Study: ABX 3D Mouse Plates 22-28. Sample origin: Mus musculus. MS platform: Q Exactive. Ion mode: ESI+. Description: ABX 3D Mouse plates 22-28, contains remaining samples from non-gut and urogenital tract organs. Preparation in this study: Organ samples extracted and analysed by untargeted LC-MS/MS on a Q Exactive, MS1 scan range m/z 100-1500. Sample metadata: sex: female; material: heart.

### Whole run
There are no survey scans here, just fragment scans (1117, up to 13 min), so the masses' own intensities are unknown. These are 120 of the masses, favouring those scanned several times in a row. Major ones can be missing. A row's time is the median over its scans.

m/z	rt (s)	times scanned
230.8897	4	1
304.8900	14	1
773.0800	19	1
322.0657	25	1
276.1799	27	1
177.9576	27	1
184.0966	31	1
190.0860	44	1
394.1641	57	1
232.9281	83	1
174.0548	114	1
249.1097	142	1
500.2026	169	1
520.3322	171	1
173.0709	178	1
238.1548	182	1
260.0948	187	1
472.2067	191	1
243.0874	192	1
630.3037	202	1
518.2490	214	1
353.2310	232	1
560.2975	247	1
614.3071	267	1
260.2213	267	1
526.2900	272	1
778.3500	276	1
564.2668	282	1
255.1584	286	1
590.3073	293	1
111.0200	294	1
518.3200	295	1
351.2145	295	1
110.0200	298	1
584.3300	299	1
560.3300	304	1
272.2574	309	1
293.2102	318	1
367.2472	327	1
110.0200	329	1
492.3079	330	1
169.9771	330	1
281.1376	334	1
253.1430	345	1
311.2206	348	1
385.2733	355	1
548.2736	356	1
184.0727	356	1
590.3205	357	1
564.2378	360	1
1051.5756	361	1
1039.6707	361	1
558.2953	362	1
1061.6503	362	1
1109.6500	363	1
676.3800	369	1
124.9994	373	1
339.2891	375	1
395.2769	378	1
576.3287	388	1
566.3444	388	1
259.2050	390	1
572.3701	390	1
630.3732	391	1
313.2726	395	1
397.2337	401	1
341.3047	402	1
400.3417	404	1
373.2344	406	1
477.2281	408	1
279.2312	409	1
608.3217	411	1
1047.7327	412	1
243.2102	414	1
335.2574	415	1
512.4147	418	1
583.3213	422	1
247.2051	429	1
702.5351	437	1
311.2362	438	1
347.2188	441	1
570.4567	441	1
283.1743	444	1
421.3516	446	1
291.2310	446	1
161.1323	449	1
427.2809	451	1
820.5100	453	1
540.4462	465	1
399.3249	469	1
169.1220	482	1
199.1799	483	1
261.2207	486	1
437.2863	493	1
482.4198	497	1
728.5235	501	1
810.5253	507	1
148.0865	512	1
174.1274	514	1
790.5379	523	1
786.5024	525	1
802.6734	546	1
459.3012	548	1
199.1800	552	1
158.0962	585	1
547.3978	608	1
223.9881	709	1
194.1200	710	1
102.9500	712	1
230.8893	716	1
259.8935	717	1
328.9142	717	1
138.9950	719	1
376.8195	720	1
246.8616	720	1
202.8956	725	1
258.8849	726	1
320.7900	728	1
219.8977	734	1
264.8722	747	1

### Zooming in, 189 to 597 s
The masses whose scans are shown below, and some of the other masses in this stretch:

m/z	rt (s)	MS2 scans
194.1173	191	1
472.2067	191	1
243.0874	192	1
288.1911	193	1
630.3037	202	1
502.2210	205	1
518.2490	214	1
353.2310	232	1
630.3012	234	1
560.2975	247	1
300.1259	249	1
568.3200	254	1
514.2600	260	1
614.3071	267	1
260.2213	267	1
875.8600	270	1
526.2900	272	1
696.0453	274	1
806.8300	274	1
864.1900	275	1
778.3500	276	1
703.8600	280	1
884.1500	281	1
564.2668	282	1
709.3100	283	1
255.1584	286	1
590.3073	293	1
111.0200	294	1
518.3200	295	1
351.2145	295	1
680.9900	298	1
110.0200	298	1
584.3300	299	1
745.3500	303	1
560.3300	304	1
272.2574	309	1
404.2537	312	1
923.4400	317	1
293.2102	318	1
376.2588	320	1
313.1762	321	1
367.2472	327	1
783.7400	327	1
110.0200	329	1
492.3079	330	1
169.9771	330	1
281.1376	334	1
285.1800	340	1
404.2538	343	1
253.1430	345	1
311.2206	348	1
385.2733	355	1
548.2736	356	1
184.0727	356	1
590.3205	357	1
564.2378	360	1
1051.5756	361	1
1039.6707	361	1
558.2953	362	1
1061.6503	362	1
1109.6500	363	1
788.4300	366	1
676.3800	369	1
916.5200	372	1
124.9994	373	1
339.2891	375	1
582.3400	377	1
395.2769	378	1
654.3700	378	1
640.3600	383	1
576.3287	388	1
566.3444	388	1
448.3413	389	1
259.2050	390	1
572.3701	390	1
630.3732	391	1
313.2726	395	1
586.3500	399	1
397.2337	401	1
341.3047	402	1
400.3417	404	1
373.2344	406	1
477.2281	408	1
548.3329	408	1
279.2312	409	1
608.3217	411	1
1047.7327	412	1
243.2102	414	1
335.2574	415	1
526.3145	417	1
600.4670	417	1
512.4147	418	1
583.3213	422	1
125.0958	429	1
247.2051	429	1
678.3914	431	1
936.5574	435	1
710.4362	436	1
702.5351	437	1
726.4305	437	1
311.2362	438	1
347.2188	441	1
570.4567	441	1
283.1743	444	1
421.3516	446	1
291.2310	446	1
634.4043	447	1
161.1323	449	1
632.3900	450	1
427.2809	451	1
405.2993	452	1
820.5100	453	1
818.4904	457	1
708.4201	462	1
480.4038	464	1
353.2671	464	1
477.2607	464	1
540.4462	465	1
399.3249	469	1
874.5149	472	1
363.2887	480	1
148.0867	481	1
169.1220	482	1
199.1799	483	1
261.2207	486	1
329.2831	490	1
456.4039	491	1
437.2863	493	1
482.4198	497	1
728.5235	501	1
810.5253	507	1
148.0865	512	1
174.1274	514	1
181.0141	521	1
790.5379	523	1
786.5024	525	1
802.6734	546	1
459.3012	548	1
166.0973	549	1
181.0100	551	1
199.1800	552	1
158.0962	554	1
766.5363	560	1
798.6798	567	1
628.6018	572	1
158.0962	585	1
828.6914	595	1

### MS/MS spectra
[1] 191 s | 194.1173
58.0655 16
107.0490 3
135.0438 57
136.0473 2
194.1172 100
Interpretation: [M]+ of C11H16NO2; best candidate, uncertain: (4-carboxyphenyl)methyl-trimethylazanium, C[N+](C)(C)Cc1ccc(C(=O)O)cc1.
Possible structures for C11H16NO2 [M]+ (probability):
- (4-carboxyphenyl)methyl-trimethylazanium, C[N+](C)(C)Cc1ccc(C(=O)O)cc1 (58%)
- (3-carboxyphenyl)methyl-trimethylazanium, C[N+](C)(C)Cc1cccc(C(=O)O)c1 (6%)
- something else (36%)
Fragment ions:
- 58.0655 = C3H8N+ loss of C8H8O2
- 107.0490 = C7H7O+ loss of C4H9NO
- 135.0438 = C8H7O2+ loss of C3H9N
- 194.1172 = C11H16NO2+ (precursor)

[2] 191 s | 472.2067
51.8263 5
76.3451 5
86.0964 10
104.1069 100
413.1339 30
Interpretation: A weak lead: PC 12:2, C20H36NO8P, [M+Na]+. Another ion of the same compound would help confirm this.
Fragment ions:
- 86.0964 = C5H12N+
- 104.1069 = C5H14NO+
- 413.1339 = C17H27NaO8P+ loss of C3H9N

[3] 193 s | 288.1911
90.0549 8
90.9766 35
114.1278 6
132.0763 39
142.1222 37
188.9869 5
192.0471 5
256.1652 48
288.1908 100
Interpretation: Neutral losses: CH4O to 256.1652. Ranked ion formulas (unconfirmed): C13H26N3O4+ 0.70. The first would be C13H25N3O4 as [M+H]+. Assuming C13H26N3O4+: fragment formulas: 256.1652 C12H22N3O3+, 142.1222 C8H16NO+, 132.0763 C4H10N3O2+, 114.1278 C7H16N+, 90.0549 C3H8NO2+. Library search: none.

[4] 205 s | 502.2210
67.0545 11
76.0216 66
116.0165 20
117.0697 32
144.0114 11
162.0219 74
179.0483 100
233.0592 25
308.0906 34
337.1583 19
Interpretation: Ion formula probably C22H36N3O8S+.
Fragment ions:
- 67.0545 = C5H7+
- 76.0216 = C2H6NS+
- 116.0165 = C4H6NOS+
- 117.0697 = C9H9+
- 144.0114 = C5H6NO2S+
- 162.0219 = C5H8NO3S+
- 308.0906 = C10H18N3O6S+ loss of C12H18O2
- 337.1583 = C17H25N2O3S+ loss of C5H11NO5

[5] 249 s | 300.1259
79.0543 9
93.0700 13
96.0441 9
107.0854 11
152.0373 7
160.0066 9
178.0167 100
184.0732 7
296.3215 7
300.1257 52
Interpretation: Ranked ion formulas (unconfirmed): C14H22NO4S+ 0.55; C17H19ClN3+ 0.45. The first would be C14H21NO4S as [M+H]+. Assuming C14H22NO4S+: assigned ions: 178.0167 C5H8NO4S+, 160.0066 C5H6NO3S+, 152.0373 C4H10NO3S+, 107.0854 C8H11+, 96.0441 C5H6NO+, 93.0700 C7H9+, 79.0543 C6H7+. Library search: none.

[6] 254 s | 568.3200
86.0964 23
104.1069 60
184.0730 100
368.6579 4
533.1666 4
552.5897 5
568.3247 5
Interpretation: By mass alone: 104.1069 C5H14NO+, 86.0964 C5H12N+. Often a marker: 104.1069 (choline); isomers are possible. No formula scored well. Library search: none.

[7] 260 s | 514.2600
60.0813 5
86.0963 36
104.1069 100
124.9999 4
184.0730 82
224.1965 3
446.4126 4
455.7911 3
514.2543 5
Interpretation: By mass alone: 104.1069 C5H14NO+, 86.0963 C5H12N+, 60.0813 C3H10N+. Often a marker: 104.1069 (choline); isomers are possible. No formula scored well. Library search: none.

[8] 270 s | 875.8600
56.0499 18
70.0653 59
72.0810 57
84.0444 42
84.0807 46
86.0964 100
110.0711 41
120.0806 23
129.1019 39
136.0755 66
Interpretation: By mass alone: 136.0755 C8H10NO+, 129.1019 C6H13N2O+, 120.0806 C8H10N+, 110.0711 C5H8N3+, 86.0964 C5H12N+, 84.0807 C5H10N+, 84.0444 C4H6NO+, 72.0810 C4H10N+, 70.0653 C4H8N+, 56.0499 C3H6N+. Often a marker: 136.0755 (tyrosine immonium), 120.0806 (phenylalanine immonium), 110.0711 (histidine immonium); isomers are possible. No formula scored well. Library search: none.

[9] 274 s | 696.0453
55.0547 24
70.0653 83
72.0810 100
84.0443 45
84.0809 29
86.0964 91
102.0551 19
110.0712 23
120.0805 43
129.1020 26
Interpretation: By mass alone: 129.1020 C6H13N2O+, 120.0805 C8H10N+, 110.0712 C5H8N3+, 102.0551 C4H8NO2+, 86.0964 C5H12N+, 84.0809 C5H10N+, 84.0443 C4H6NO+, 72.0810 C4H10N+, 70.0653 C4H8N+, 55.0547 C4H7+. Often a marker: 120.0805 (phenylalanine immonium), 110.0712 (histidine immonium), 84.0809 (lysine or pipecolate immonium); isomers are possible. No formula scored well. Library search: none.

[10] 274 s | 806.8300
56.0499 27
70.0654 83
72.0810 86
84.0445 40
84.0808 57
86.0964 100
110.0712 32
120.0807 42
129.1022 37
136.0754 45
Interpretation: By mass alone: 136.0754 C8H10NO+, 129.1022 C6H13N2O+, 120.0807 C8H10N+, 110.0712 C5H8N3+, 86.0964 C5H12N+, 84.0808 C5H10N+, 84.0445 C4H6NO+, 72.0810 C4H10N+, 70.0654 C4H8N+, 56.0499 C3H6N+. Often a marker: 136.0754 (tyrosine immonium), 120.0807 (phenylalanine immonium), 110.0712 (histidine immonium); isomers are possible. No formula scored well. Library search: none.

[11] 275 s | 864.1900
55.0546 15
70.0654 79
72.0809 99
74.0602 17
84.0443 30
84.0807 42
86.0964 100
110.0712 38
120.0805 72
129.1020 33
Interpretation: By mass alone: 129.1020 C6H13N2O+, 120.0805 C8H10N+, 110.0712 C5H8N3+, 86.0964 C5H12N+, 84.0807 C5H10N+, 84.0443 C4H6NO+, 74.0602 C3H8NO+, 72.0809 C4H10N+, 70.0654 C4H8N+, 55.0546 C4H7+. Often a marker: 120.0805 (phenylalanine immonium), 110.0712 (histidine immonium), 86.0964 (leucine or isoleucine immonium); isomers are possible. No formula scored well. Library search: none.

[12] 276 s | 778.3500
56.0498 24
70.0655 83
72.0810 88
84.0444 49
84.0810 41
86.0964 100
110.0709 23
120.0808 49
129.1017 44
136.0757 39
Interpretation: By mass alone: 136.0757 C8H10NO+, 120.0808 C8H10N+, 110.0709 C5H8N3+, 86.0964 C5H12N+, 84.0810 C5H10N+, 84.0444 C4H6NO+, 72.0810 C4H10N+, 70.0655 C4H8N+, 56.0498 C3H6N+. Often a marker: 136.0757 (tyrosine immonium), 120.0808 (phenylalanine immonium), 110.0709 (histidine immonium); isomers are possible. No formula scored well. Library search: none.

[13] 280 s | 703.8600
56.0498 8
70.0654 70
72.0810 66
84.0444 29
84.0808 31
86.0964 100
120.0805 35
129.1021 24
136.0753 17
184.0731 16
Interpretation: By mass alone: 136.0753 C8H10NO+, 129.1021 C6H13N2O+, 120.0805 C8H10N+, 86.0964 C5H12N+, 84.0808 C5H10N+, 84.0444 C4H6NO+, 72.0810 C4H10N+, 70.0654 C4H8N+, 56.0498 C3H6N+. Often a marker: 136.0753 (tyrosine immonium), 120.0805 (phenylalanine immonium), 84.0808 (lysine or pipecolate immonium); isomers are possible. No formula scored well. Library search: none.

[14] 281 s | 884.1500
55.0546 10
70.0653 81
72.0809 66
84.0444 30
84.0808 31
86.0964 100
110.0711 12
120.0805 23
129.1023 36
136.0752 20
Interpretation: By mass alone: 129.1023 C6H13N2O+, 120.0805 C8H10N+, 110.0711 C5H8N3+, 86.0964 C5H12N+, 84.0808 C5H10N+, 84.0444 C4H6NO+, 72.0809 C4H10N+, 70.0653 C4H8N+, 55.0546 C4H7+. Often a marker: 120.0805 (phenylalanine immonium), 86.0964 (leucine or isoleucine immonium), 84.0808 (lysine or pipecolate immonium); isomers are possible. No formula scored well. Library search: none.

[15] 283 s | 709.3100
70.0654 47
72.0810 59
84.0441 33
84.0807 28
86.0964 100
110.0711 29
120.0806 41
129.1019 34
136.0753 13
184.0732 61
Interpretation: By mass alone: 136.0753 C8H10NO+, 129.1019 C6H13N2O+, 120.0806 C8H10N+, 110.0711 C5H8N3+, 86.0964 C5H12N+, 84.0807 C5H10N+, 84.0441 C4H6NO+, 72.0810 C4H10N+, 70.0654 C4H8N+. Often a marker: 120.0806 (phenylalanine immonium), 110.0711 (histidine immonium), 84.0807 (lysine or pipecolate immonium); isomers are possible. No formula scored well. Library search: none.

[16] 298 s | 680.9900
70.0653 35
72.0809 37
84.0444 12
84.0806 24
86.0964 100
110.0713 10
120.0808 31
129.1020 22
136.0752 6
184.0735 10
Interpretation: By mass alone: 129.1020 C6H13N2O+, 120.0808 C8H10N+, 110.0713 C5H8N3+, 86.0964 C5H12N+, 84.0806 C5H10N+, 84.0444 C4H6NO+, 72.0809 C4H10N+, 70.0653 C4H8N+. Often a marker: 120.0808 (phenylalanine immonium), 84.0806 (lysine or pipecolate immonium), 70.0653 (proline immonium); isomers are possible. No formula scored well. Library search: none.

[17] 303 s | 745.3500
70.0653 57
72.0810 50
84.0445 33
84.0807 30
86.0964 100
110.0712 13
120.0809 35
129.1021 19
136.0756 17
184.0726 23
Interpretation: By mass alone: 136.0756 C8H10NO+, 129.1021 C6H13N2O+, 120.0809 C8H10N+, 110.0712 C5H8N3+, 86.0964 C5H12N+, 84.0807 C5H10N+, 84.0445 C4H6NO+, 72.0810 C4H10N+, 70.0653 C4H8N+. Often a marker: 136.0756 (tyrosine immonium), 120.0809 (phenylalanine immonium), 84.0807 (lysine or pipecolate immonium); isomers are possible. No formula scored well. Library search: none.

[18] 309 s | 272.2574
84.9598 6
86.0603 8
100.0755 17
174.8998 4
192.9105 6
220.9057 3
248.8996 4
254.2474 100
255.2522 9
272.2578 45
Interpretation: Ion C16H34NO2+, likely [M+H]+ of C16H33NO2; structure open.
Possible structures for C16H33NO2 [M+H]+ (probability):
- CCCCCCCCCCCCN1CCOC(O)C1 (in silico) (11%)
- something else (89%)
Fragment ions:
- 86.0603 = C4H8NO+ loss of C12H26O
- 100.0755 = C5H10NO+ loss of C11H24O
- 254.2474 = C16H32NO+ loss of H2O
- 272.2578 = C16H34NO2+ (precursor)

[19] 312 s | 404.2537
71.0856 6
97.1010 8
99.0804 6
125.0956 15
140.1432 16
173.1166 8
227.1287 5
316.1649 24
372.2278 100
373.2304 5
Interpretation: Ion C22H34N3O4+, likely [M+H]+ of C22H33N3O4; structure open.
Fragment ions:
- 71.0856 = C5H11+
- 97.1010 = C7H13+
- 99.0804 = C6H11O+
- 125.0956 = C8H13O+
- 140.1432 = C9H18N+
- 173.1166 = C9H17O3+
- 316.1649 = C17H22N3O3+ loss of C5H12O
- 372.2278 = C21H30N3O3+ loss of CH4O

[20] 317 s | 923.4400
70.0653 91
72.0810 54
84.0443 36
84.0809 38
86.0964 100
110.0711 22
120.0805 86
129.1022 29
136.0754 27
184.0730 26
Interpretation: By mass alone: 136.0754 C8H10NO+, 129.1022 C6H13N2O+, 120.0805 C8H10N+, 110.0711 C5H8N3+, 86.0964 C5H12N+, 84.0809 C5H10N+, 84.0443 C4H6NO+, 72.0810 C4H10N+, 70.0653 C4H8N+. Often a marker: 136.0754 (tyrosine immonium), 120.0805 (phenylalanine immonium), 110.0711 (histidine immonium); isomers are possible. No formula scored well. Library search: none.

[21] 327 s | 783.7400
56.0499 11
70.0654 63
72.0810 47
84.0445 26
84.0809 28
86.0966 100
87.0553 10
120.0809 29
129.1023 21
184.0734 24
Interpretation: By mass alone: 129.1023 C6H13N2O+, 120.0809 C8H10N+, 87.0553 C3H7N2O+, 86.0966 C5H12N+, 84.0809 C5H10N+, 84.0445 C4H6NO+, 72.0810 C4H10N+, 70.0654 C4H8N+, 56.0499 C3H6N+. Often a marker: 120.0809 (phenylalanine immonium), 84.0809 (lysine or pipecolate immonium), 84.0445 (glutamate or glutamine fragment); isomers are possible. No formula scored well. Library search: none.

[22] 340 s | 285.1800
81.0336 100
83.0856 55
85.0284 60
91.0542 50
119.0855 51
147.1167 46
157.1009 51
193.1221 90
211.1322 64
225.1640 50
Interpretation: By mass alone: 147.1167 C11H15+, 119.0855 C9H11+, 91.0542 C7H7+, 85.0284 C4H5O2+, 83.0856 C6H11+, 81.0336 C5H5O+. Often a marker: 91.0542 (benzyl or tropylium); isomers are possible. No formula scored well. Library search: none.

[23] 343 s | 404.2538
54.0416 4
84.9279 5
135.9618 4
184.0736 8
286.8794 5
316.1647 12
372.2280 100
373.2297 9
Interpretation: Ion formula probably C22H34N3O4+.
Fragment ions:
- 316.1647 = C17H22N3O3+ loss of C5H12O
- 372.2280 = C21H30N3O3+ loss of CH4O

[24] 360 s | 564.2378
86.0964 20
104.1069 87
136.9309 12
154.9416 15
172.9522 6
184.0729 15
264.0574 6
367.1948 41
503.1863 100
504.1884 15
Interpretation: By mass alone: 104.1069 C5H14NO+, 86.0964 C5H12N+. Often a marker: 104.1069 (choline); isomers are possible. No formula scored well. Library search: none.

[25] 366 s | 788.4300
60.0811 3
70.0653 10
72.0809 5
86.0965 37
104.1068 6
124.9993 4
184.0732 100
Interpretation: By mass alone: 104.1068 C5H14NO+, 86.0965 C5H12N+, 70.0653 C4H8N+. No formula scored well. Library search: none.

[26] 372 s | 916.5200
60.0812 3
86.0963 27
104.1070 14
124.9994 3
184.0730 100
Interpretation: By mass alone: 104.1070 C5H14NO+, 86.0963 C5H12N+. No formula scored well. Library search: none.

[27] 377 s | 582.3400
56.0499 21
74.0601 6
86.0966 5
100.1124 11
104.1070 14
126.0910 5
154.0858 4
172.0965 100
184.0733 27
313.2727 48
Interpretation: Ion C27H53NO10P+, likely [M+H]+ of C27H52NO10P; structure open.
Possible structures for C27H52NO10P [M+H]+ (probability):
- CCCCCCCCCCCCCCCC(=O)OCC(O)COP(=O)(O)OCC(NC(=O)CCCC)C(=O)O (46%)
- something else (54%)
Fragment ions:
- 56.0499 = C3H6N+
- 74.0601 = C3H8NO+
- 86.0966 = C5H12N+
- 100.1124 = C6H14N+
- 104.1070 = C5H14NO+
- 126.0910 = C7H12NO+
- 154.0858 = C8H12NO2+
- 172.0965 = C8H14NO3+
- 184.0733 = C5H15NO4P+
- 313.2727 = C19H37O3+

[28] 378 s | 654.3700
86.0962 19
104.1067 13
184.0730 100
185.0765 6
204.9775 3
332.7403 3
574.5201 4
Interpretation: Ion formula probably C32H58NNaO9P+. Another ion of the same compound would help confirm this.
Fragment ions:
- 86.0962 = C5H12N+
- 104.1067 = C5H14NO+

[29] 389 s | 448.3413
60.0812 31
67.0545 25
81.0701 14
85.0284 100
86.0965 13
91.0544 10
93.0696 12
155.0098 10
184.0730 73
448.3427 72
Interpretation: By mass alone: 93.0696 C7H9+, 91.0544 C7H7+, 86.0965 C5H12N+, 85.0284 C4H5O2+, 81.0701 C6H9+, 67.0545 C5H7+, 60.0812 C3H10N+. Often a marker: 85.0284 (the acylcarnitine marker); isomers are possible. No formula scored well. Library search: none.

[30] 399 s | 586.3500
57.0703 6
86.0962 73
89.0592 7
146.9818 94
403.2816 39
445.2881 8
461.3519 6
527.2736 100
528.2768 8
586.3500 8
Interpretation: By mass alone: 89.0592 C4H9O2+, 86.0962 C5H12N+, 57.0703 C4H9+. Often a marker: 86.0962 (leucine or isoleucine immonium); isomers are possible. No formula scored well. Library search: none.

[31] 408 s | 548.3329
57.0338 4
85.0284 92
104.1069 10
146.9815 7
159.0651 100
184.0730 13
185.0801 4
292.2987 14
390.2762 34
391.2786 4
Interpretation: A weak lead: PE O-22:3;O, C27H50NO8P, [M+H]+.
Fragment ions:
- 85.0284 = C4H5O2+
- 104.1069 = C5H14NO+
- 159.0651 = C7H11O4+
- 184.0730 = C5H15NO4P+
- 292.2987 = C20H38N+
- 390.2762 = C20H41NO4P+ loss of C7H10O4

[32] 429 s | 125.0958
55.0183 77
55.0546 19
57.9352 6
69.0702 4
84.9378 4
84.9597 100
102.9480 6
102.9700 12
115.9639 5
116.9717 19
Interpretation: The ion is C8H13O+.

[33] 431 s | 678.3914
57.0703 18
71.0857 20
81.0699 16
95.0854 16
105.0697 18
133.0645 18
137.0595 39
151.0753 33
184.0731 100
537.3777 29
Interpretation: By mass alone: 105.0697 C8H9+, 95.0854 C7H11+, 81.0699 C6H9+, 71.0857 C5H11+, 57.0703 C4H9+. Ranked ion formulas (unconfirmed): C33H57N3NaO10+ 0.17. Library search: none.

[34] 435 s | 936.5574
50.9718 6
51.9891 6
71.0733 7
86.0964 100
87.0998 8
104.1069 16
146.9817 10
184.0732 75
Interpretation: By mass alone: 104.1069 C5H14NO+, 86.0964 C5H12N+. Often a marker: 104.1069 (choline); isomers are possible. No formula scored well. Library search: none.

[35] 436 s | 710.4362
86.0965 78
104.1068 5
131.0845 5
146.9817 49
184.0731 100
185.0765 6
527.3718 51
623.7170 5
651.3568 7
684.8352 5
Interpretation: Ion formula probably C36H66NNaO9P+. Another ion of the same compound would help confirm this.
Fragment ions:
- 86.0965 = C5H12N+
- 104.1068 = C5H14NO+
- 131.0845 = C10H11+
- 146.9817 = C2H5NaO4P+

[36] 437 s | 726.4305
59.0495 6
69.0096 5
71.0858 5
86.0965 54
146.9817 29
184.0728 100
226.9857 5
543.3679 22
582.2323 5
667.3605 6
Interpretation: Ion formula probably C36H66NNaO10P+. Class: Glycerophospholipids.
Fragment ions:
- 59.0495 = C3H7O+
- 71.0858 = C5H11+
- 86.0965 = C5H12N+
- 146.9817 = C2H5NaO4P+
- 543.3679 = C33H51O6+

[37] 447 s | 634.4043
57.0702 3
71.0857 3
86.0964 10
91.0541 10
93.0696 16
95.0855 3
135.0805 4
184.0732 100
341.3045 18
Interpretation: A weak lead: PC 24:2;O, C32H60NO9P, [M+H]+.
Fragment ions:
- 86.0964 = C5H12N+
- 91.0541 = C7H7+
- 93.0696 = C7H9+
- 135.0805 = C9H11O+
- 184.0732 = C5H15NO4P+
- 341.3045 = C21H41O3+

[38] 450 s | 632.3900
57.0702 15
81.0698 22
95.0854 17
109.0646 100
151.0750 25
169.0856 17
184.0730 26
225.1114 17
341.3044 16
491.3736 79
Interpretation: Ion formula probably C32H59NO9P+.
Fragment ions:
- 57.0702 = C4H9+
- 81.0698 = C6H9+
- 95.0854 = C7H11+
- 109.0646 = C7H9O+
- 151.0750 = C9H11O2+
- 169.0856 = C9H13O3+
- 184.0730 = C5H15NO4P+
- 225.1114 = C12H17O4+
- 341.3044 = C21H41O3+
- 491.3736 = C30H51O5+ loss of C2H8NO4P

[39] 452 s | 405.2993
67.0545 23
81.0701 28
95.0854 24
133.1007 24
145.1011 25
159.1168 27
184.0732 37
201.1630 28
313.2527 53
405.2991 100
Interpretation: Level 4: C25H41O4+.
Fragment ions:
- 67.0545 = C5H7+
- 81.0701 = C6H9+
- 95.0854 = C7H11+
- 133.1007 = C10H13+
- 145.1011 = C11H13+
- 159.1168 = C12H15+
- 201.1630 = C15H21+
- 313.2527 = C22H33O+ loss of C3H8O3
- 405.2991 = C25H41O4+ (precursor)

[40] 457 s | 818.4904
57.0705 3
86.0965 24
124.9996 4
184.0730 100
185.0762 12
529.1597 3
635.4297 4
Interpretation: Ion formula probably C43H74NNaO10P+. Another ion of the same compound would help confirm this.
Fragment ions:
- 86.0965 = C5H12N+

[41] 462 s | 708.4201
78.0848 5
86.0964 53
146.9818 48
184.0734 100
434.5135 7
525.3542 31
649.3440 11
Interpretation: By mass alone: 86.0964 C5H12N+. Ranked ion formulas (unconfirmed): C36H64NNaO9P+ 0.21. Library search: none.

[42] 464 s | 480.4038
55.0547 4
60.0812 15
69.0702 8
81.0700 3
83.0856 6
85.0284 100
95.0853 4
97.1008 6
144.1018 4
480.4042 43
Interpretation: The ion is C29H54NO4+. Class: Fatty Acyls.
Fragment ions:
- 55.0547 = C4H7+
- 60.0812 = C3H10N+
- 69.0702 = C5H9+
- 83.0856 = C6H11+
- 85.0284 = C4H5O2+
- 95.0853 = C7H11+
- 97.1008 = C7H13+
- 480.4042 = C29H54NO4+ (precursor)

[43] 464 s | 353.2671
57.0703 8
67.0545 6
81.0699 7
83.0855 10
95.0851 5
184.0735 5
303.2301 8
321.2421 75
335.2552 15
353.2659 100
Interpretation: Neutral losses: CH4O to 321.2421. Ranked ion formulas (unconfirmed): C21H37O4+ 0.92. The first would be C21H36O4 as [M+H]+. Assuming C21H37O4+: peaks explained: 321.2421 C20H33O3+, 95.0851 C7H11+, 83.0855 C6H11+, 81.0699 C6H9+, 67.0545 C5H7+, 57.0703 C4H9+. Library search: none.

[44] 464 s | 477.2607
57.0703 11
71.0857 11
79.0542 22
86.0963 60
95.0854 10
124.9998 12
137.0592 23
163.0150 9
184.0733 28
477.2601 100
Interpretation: By mass alone: 95.0854 C7H11+, 86.0963 C5H12N+, 79.0542 C6H7+, 71.0857 C5H11+, 57.0703 C4H9+. No formula scored well. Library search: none.

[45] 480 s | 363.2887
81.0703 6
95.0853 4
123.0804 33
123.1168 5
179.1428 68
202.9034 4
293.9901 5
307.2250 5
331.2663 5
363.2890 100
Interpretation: The ion is C23H39O3+.
Fragment ions:
- 81.0703 = C6H9+
- 95.0853 = C7H11+
- 123.0804 = C8H11O+
- 123.1168 = C9H15+
- 179.1428 = C12H19O+ loss of C11H20O2
- 363.2890 = C23H39O3+ (precursor)

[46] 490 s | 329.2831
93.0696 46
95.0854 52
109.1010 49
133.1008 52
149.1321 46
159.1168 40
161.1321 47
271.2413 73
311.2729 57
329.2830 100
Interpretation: The ion is C23H37O+.
Fragment ions:
- 93.0696 = C7H9+
- 95.0854 = C7H11+
- 109.1010 = C8H13+
- 133.1008 = C10H13+ loss of C13H24O
- 149.1321 = C11H17+ loss of C12H20O
- 159.1168 = C12H15+ loss of C11H22O
- 161.1321 = C12H17+ loss of C11H20O
- 271.2413 = C20H31+ loss of C3H6O
- 311.2729 = C23H35+ loss of H2O
- 329.2830 = C23H37O+ (precursor)

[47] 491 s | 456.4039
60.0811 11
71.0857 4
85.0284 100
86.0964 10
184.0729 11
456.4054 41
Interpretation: The ion is C27H54NO4+. Class: Fatty Acyls.
Fragment ions:
- 60.0811 = C3H10N+
- 71.0857 = C5H11+
- 85.0284 = C4H5O2+
- 86.0964 = C5H12N+
- 456.4054 = C27H54NO4+ (precursor)

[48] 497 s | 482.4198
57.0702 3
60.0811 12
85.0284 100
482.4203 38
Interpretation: The ion is C29H56NO4+.
Fragment ions:
- 60.0811 = C3H10N+
- 85.0284 = C4H5O2+
- 482.4203 = C29H56NO4+ (precursor)

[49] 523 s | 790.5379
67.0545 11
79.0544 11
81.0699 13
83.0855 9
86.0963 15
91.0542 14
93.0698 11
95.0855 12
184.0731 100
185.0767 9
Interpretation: The ion is C45H77NO8P+. Class: Glycerophospholipids.
Fragment ions:
- 67.0545 = C5H7+
- 79.0544 = C6H7+
- 81.0699 = C6H9+
- 83.0855 = C6H11+
- 86.0963 = C5H12N+
- 91.0542 = C7H7+
- 93.0698 = C7H9+
- 95.0855 = C7H11+
- 184.0731 = C5H15NO4P+

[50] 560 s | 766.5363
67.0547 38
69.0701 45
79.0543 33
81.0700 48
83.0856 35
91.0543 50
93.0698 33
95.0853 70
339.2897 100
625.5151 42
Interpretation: The ion is C43H77NO8P+. Class: Glycerophospholipids.
Fragment ions:
- 67.0547 = C5H7+
- 69.0701 = C5H9+
- 79.0543 = C6H7+
- 81.0700 = C6H9+
- 83.0856 = C6H11+
- 91.0543 = C7H7+
- 93.0698 = C7H9+
- 95.0853 = C7H11+
- 339.2897 = C21H39O3+

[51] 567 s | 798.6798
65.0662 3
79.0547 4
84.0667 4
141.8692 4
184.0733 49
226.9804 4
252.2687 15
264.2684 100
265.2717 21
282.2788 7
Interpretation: hexosylceramide; HexCer 18:1;O2/23:0; C47H91NO8; [M+H]+.
Fragment ions:
- 79.0547 = C6H7+
- 252.2687 = C17H34N+
- 264.2684 = C18H34N+
- 282.2788 = C18H36NO+

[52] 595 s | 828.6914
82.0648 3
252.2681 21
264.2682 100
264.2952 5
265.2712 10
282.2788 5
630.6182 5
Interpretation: Lipid HexCer 42:1;O3 (C48H93NO9, [M+H]+); chains and positions are not fixed.
Fragment ions:
- 252.2681 = C17H34N+
- 264.2682 = C18H34N+
- 282.2788 = C18H36NO+
- 630.6182 = C42H80NO2+ loss of C6H14O7

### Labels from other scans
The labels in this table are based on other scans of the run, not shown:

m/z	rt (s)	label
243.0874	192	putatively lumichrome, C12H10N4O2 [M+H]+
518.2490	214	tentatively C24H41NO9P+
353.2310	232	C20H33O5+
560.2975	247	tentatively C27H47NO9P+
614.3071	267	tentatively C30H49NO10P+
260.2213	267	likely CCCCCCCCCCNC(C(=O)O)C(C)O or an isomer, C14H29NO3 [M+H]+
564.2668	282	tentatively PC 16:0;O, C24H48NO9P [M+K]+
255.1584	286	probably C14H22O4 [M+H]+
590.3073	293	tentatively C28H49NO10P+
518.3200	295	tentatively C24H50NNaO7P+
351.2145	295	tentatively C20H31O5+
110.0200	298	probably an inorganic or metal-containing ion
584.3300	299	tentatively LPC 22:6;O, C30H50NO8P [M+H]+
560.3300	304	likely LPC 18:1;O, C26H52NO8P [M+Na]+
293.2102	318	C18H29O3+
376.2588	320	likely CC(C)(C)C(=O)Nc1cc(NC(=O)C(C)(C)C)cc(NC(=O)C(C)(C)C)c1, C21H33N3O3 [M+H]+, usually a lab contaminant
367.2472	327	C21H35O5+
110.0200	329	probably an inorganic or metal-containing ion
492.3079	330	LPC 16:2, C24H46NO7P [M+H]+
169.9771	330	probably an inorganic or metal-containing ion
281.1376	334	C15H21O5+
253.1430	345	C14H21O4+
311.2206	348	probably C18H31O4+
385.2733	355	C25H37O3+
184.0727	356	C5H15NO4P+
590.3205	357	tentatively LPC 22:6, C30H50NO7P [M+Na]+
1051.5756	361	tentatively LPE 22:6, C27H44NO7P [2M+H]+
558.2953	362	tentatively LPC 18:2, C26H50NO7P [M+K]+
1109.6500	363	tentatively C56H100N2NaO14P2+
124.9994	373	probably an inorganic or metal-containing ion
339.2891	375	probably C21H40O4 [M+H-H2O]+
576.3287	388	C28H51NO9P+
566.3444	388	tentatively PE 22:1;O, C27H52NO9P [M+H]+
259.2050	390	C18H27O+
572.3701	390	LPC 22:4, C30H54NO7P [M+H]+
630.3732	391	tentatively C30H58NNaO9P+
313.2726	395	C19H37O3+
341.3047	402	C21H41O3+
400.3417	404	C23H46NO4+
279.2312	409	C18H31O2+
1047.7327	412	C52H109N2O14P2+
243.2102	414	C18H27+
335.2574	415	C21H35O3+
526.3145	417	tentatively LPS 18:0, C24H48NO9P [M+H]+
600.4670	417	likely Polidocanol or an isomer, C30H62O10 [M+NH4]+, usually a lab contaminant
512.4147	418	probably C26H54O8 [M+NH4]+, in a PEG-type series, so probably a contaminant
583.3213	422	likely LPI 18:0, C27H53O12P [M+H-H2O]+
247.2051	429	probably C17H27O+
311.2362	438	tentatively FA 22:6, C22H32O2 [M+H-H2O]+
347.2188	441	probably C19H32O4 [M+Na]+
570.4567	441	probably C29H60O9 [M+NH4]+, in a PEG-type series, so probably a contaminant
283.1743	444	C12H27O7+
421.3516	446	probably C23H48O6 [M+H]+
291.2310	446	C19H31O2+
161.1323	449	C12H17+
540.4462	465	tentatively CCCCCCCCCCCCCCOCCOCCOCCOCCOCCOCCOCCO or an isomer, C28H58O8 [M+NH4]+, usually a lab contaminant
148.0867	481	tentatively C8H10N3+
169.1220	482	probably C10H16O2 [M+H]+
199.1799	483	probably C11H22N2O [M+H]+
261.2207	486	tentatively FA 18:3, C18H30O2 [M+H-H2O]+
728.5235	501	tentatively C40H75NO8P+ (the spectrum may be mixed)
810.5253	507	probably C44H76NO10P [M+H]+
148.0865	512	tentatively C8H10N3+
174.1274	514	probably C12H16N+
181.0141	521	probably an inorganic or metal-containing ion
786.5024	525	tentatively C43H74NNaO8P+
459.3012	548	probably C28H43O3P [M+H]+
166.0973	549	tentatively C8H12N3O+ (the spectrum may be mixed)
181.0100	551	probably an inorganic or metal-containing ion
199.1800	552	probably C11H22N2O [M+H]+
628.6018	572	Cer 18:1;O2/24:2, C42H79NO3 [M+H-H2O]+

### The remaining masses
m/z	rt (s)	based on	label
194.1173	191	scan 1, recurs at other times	tentatively (4-carboxyphenyl)methyl-trimethylazanium, C11H16NO2 [M]+, usually a lab contaminant (perhaps background, or a peak's tail)
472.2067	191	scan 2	tentatively PC 12:2, C20H36NO8P [M+Na]+
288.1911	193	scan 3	no label
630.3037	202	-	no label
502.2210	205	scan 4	tentatively C22H36N3O8S+
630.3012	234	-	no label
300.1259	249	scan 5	no label
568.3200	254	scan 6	no label
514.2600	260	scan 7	no label
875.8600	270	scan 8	no label
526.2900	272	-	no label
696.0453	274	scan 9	no label
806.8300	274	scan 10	no label
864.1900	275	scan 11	no label
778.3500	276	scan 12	no label
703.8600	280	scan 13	no label
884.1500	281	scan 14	no label
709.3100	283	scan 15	no label
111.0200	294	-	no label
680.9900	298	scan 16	no label
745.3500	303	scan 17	no label
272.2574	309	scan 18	probably C16H33NO2 [M+H]+
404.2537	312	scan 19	probably C22H33N3O4 [M+H]+
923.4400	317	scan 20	no label
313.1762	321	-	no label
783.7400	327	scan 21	no label
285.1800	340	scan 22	no label
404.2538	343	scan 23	tentatively C22H34N3O4+
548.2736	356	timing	probably [M+Na]+ of the molecule that gives 1051.5756 (tentatively LPE 22:6)
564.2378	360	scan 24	no label
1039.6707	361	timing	probably [2M+H]+ of the molecule that gives 558.2953 (tentatively LPC 18:2)
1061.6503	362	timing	probably [2M+Na]+ of the molecule that gives 558.2953 (tentatively LPC 18:2)
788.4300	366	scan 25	no label
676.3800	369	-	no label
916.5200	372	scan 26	no label
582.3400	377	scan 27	probably C27H52NO10P [M+H]+
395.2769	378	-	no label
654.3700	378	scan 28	tentatively C32H58NNaO9P+
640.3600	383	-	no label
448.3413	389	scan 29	no label
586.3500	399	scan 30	no label
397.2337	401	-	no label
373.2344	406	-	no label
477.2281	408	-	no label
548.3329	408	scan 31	tentatively PE O-22:3;O, C27H50NO8P [M+H]+
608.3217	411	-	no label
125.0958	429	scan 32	probably C8H13O+
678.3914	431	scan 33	no label
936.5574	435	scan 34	no label
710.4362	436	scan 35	tentatively C36H66NNaO9P+
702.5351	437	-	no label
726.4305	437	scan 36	tentatively C36H66NNaO10P+
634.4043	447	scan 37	tentatively PC 24:2;O, C32H60NO9P [M+H]+
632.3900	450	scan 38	tentatively C32H59NO9P+
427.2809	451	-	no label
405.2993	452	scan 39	C25H41O4+
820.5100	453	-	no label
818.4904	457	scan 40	tentatively C43H74NNaO10P+
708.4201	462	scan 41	no label
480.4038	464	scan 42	C29H54NO4+
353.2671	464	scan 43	no label
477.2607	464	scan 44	no label
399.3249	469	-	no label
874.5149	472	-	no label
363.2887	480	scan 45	C23H39O3+
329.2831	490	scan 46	C23H37O+
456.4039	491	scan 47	C27H54NO4+
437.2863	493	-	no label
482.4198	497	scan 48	C29H56NO4+
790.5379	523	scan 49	C45H77NO8P+
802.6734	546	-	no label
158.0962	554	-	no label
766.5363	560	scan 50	C43H77NO8P+
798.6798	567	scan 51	HexCer 18:1;O2/23:0, C47H91NO8 [M+H]+
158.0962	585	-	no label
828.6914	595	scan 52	HexCer 42:1;O3, C48H93NO9 [M+H]+

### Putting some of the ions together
- At 361 s, 2 masses probably come from one molecule, tentatively LPE 22:6 (C27H44NO7P): 1051.5756 [2M+H]+ and 548.2736 [M+Na]+.
- At 362 s, 3 masses probably come from one molecule, tentatively LPC 18:2 (C26H50NO7P): 558.2953 [M+K]+, 1039.6707 [2M+H]+ and 1061.6503 [2M+Na]+.